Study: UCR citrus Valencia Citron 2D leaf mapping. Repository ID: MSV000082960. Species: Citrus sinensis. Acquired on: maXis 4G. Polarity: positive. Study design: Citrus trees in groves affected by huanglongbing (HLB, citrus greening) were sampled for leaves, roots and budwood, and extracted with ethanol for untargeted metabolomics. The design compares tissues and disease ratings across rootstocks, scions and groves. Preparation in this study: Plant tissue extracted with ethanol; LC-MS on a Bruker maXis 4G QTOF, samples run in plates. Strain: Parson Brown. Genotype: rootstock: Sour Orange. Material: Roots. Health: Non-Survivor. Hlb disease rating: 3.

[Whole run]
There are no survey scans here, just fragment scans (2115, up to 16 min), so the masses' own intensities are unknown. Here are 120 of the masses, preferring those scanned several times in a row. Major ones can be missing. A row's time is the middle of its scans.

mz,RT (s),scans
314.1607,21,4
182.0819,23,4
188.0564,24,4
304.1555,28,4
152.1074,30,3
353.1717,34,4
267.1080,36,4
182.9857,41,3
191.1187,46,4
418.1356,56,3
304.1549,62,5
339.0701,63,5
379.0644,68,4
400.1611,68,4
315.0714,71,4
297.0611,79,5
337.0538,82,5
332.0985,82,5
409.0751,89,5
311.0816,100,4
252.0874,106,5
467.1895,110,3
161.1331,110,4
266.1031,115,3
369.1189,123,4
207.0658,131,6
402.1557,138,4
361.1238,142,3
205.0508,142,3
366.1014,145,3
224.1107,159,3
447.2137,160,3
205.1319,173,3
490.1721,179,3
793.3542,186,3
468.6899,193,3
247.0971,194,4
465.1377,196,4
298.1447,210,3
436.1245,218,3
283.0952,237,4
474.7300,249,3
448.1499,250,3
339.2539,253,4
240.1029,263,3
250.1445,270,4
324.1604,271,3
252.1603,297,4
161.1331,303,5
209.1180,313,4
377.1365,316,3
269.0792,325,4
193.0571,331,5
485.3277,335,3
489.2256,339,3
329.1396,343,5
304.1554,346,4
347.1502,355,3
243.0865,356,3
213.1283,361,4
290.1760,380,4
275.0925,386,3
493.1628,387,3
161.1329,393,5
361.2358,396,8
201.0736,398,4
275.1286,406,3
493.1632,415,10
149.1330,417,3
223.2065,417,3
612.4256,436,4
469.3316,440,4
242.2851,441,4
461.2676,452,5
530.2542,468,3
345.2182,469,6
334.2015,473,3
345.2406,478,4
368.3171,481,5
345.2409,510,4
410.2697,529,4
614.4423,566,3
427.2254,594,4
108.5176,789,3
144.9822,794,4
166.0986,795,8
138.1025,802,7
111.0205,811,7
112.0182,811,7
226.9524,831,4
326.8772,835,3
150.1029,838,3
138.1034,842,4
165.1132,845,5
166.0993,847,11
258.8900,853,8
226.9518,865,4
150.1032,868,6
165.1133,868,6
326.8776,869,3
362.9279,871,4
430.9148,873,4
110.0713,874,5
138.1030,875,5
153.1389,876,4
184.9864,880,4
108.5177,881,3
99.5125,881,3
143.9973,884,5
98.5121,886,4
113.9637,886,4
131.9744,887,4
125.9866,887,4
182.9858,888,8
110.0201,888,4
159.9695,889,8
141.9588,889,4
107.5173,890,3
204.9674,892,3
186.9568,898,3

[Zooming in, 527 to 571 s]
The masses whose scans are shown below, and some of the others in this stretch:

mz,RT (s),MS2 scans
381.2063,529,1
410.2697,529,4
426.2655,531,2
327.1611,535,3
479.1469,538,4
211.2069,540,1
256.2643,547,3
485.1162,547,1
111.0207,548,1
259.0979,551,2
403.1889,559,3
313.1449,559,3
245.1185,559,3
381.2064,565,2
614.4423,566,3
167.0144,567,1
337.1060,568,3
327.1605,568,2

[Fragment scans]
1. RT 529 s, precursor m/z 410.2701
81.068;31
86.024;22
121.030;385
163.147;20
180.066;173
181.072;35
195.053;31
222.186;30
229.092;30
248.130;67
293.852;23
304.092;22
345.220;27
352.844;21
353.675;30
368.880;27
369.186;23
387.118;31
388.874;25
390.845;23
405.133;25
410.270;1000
Ion formula probably C26H36NO3+. This scan alone may not settle the call.

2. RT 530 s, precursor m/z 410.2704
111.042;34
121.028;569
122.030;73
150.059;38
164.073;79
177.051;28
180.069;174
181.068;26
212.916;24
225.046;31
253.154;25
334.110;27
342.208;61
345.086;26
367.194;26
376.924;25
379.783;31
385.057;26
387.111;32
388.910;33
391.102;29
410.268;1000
Ion formula probably C26H36NO3+. This scan alone may not settle the call. Confidence 0.79.
Fragment ions:
- m/z 121.028 C7H5O2+
- m/z 342.208 C21H28NO3+ (loss of C5H8)
- m/z 410.268 C26H36NO3+ precursor

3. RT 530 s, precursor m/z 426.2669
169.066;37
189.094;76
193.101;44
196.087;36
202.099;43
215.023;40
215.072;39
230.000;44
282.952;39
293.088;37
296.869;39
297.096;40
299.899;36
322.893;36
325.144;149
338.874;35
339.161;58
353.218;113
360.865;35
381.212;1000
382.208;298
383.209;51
Ion formula probably C26H36NO4+. This scan alone may not settle the call. Much of the strong signal is not assigned to this ion.

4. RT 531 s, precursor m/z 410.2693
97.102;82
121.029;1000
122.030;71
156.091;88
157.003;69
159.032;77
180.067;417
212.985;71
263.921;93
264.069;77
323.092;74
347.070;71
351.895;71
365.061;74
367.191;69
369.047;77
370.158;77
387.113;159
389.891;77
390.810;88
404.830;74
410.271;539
Ion formula probably C26H36NO3+. This scan alone may not settle the call. Confidence 0.79.
Fragment ions:
- m/z 97.102 C7H13+
- m/z 121.029 C7H5O2+
- m/z 410.271 C26H36NO3+ precursor

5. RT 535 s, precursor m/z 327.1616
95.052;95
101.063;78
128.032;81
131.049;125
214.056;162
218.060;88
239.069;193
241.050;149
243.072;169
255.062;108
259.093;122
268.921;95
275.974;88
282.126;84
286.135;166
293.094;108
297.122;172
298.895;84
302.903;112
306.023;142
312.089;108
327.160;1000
Ion formula probably C20H23O4+. This scan alone may not settle the call.

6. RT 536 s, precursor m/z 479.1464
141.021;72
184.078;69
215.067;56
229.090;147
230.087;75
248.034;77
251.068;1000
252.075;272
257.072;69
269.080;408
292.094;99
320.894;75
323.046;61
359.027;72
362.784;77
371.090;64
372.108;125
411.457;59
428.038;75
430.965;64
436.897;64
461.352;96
Likely formula C14H12O3 ([2M+Na]+, ion C28H24NaO6+). Another ion of the same compound would help confirm this. Confidence 0.87.
Fragment ions:
- m/z 215.067 C11H12NaO3+

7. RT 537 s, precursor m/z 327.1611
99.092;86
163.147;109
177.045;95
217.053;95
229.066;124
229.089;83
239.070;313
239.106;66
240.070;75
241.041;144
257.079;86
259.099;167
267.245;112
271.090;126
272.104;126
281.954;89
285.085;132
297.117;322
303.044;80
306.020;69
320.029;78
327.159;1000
The ion is C20H23O4+. This scan alone may not settle the call.

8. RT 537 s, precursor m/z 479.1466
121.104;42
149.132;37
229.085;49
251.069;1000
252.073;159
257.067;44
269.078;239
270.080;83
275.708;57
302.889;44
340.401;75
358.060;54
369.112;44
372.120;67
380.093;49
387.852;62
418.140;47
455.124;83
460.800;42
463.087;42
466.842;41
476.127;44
Ion formula probably C28H24NaO6+. Another ion of the same compound would help confirm this. Confidence 0.72.

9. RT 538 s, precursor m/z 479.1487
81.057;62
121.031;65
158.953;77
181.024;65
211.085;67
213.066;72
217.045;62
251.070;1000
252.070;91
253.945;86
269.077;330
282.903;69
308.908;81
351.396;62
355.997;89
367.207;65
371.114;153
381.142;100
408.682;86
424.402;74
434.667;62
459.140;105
Ion formula probably C28H24NaO6+. This spectrum alone may not be enough to confirm it. Confidence 0.54.
Fragment ions:
- m/z 269.077 C14H14NaO4+
- m/z 381.142 C24H22NaO3+ (loss of C4H2O3)

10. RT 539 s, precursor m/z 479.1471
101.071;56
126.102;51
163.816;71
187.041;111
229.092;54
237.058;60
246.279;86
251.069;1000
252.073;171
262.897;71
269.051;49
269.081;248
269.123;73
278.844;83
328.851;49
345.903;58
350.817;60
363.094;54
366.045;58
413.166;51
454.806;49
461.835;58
Ion formula probably C28H24NaO6+. Another ion of the same compound would help confirm this. Confidence 0.56.
Fragment ions:
- m/z 269.081 C16H13O4+

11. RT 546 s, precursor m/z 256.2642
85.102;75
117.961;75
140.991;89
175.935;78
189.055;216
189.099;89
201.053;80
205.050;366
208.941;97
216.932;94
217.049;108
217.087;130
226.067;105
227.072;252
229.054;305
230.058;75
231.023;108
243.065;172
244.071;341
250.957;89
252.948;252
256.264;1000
Ion formula probably C16H34NO+. This scan alone may not settle the call. Much of the strong signal is not assigned to this ion.

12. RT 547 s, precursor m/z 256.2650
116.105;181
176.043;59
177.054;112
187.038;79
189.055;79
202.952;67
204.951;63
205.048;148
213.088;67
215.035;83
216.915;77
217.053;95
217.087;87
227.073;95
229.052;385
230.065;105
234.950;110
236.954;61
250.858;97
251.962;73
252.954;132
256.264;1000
Ion formula probably C16H34NO+. This scan alone may not settle the call.

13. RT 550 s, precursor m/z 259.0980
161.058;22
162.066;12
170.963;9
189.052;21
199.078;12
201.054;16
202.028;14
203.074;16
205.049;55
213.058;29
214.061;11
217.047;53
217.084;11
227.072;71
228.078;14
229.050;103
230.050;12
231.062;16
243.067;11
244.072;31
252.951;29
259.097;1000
Likely formula C15H14O4 ([M+H]+, ion C15H15O4+). Confidence 0.87.
Fragment ions:
- m/z 161.058 C10H9O2+ (loss of C5H6O2)
- m/z 201.054 C12H9O3+ (loss of C3H6O)
- m/z 205.049 C11H9O4+ (loss of C4H6)
- m/z 217.047 C12H9O4+ (loss of C3H6)
- m/z 217.084 C13H13O3+ (loss of C2H2O)
- m/z 227.072 C14H11O3+ (loss of CH4O)
- m/z 229.050 C13H9O4+ (loss of C2H6)
- m/z 243.067 C14H11O4+ (loss of CH4)
- m/z 259.097 C15H15O4+ precursor
Structure candidates for C15H14O4 [M+H]+, most likely first:
- Xanthoxyletin, COc1c2c(cc3oc(=O)ccc13)OC(C)(C)C=C2 24%
- 5-Methoxyseselin, COc1cc2c(c3oc(=O)ccc13)C=CC(C)(C)O2 7%
- none of these 69%

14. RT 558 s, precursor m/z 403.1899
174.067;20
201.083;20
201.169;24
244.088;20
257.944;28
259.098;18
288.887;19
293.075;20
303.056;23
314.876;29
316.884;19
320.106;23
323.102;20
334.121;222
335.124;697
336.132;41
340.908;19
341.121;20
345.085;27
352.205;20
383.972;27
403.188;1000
Ion formula probably C24H28NaO4+. This scan alone may not settle the call. Confidence 0.77.
Fragment ions:
- m/z 335.124 C19H20NaO4+ (loss of C5H8)
- m/z 403.188 C24H28NaO4+ precursor

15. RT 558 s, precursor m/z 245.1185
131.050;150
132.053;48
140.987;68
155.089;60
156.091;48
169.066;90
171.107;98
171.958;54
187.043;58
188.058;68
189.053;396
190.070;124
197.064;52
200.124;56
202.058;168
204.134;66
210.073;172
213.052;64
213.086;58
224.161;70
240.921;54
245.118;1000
Ion formula probably C15H17O3+.

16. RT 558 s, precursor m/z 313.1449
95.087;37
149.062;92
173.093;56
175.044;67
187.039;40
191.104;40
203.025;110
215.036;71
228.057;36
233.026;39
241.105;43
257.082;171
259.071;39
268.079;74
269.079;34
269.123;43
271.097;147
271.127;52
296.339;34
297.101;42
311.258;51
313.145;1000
The ion is C19H21O4+. This scan alone may not settle the call.

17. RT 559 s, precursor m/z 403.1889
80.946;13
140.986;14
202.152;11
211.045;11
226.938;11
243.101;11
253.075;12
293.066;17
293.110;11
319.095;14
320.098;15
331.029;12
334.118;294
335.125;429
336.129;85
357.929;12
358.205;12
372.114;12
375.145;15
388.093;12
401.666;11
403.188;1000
Ion formula probably C24H28NaO4+. This scan alone may not settle the call. Confidence 0.78.
Fragment ions:
- m/z 335.125 C19H20NaO4+ (loss of C5H8)
- m/z 403.188 C24H28NaO4+ precursor

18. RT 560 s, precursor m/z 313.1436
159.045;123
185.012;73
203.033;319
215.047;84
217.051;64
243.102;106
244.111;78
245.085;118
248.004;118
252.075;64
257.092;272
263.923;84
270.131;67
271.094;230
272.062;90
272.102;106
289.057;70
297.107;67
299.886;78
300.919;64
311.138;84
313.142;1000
Ion formula probably C19H21O4+.

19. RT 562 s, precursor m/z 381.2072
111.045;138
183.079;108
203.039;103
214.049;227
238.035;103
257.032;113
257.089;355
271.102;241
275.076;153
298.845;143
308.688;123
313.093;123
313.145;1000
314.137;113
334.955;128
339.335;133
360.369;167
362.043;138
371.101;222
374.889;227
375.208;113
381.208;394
Ion formula probably C24H29O4+. This scan alone may not settle the call. Much of the strong signal is not assigned to this ion.

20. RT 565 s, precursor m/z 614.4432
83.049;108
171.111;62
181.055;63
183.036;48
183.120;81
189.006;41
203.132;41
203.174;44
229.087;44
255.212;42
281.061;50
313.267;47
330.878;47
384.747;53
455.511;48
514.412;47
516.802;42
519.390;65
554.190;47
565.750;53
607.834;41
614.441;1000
Ion formula probably C37H60NO6+. This scan alone may not settle the call.

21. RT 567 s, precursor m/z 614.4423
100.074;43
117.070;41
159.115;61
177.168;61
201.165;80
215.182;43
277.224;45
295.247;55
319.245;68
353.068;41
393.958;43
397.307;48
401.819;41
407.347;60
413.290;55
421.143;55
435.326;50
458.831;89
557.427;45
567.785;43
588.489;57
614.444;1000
Ion formula probably C37H60NO6+. This scan alone may not settle the call.

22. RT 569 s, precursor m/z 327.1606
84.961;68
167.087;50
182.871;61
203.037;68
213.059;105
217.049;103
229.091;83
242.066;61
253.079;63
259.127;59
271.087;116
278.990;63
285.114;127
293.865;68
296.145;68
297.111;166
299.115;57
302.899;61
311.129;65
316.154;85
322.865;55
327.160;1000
Ion formula probably C20H23O4+.

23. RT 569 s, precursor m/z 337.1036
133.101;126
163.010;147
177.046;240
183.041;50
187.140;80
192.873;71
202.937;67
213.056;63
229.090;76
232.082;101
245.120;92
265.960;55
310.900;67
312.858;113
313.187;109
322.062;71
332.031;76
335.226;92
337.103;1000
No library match. Ranked ion formulas (unconfirmed): C15H17N2O7+ 0.17.

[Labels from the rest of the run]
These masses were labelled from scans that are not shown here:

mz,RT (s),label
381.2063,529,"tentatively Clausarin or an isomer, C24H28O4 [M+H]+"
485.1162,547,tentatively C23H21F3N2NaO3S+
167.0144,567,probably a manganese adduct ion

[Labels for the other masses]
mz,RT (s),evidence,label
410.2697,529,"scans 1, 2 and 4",tentatively C26H36NO3+
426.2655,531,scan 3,tentatively C26H36NO4+ (the spectrum may be mixed)
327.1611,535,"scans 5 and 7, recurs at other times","tentatively C20H23O4+ (perhaps background, or a peak's tail)"
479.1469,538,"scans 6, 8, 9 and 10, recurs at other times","probably C14H12O3 [2M+Na]+ (perhaps background, or a peak's tail)"
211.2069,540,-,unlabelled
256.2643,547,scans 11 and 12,tentatively C16H34NO+ (the spectrum may be mixed)
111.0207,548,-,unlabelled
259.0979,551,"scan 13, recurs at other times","probably C15H14O4 [M+H]+ (perhaps background, or a peak's tail)"
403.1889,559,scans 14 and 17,tentatively C24H28NaO4+
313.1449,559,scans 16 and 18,probably C19H21O4+
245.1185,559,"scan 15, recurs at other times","tentatively C15H17O3+ (perhaps background, or a peak's tail)"
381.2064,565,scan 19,tentatively C24H29O4+ (the spectrum may be mixed)
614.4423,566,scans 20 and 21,tentatively C37H60NO6+
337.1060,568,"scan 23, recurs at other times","unlabelled (perhaps background, or a peak's tail)"
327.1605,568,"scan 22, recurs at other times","tentatively C20H23O4+ (perhaps background, or a peak's tail)"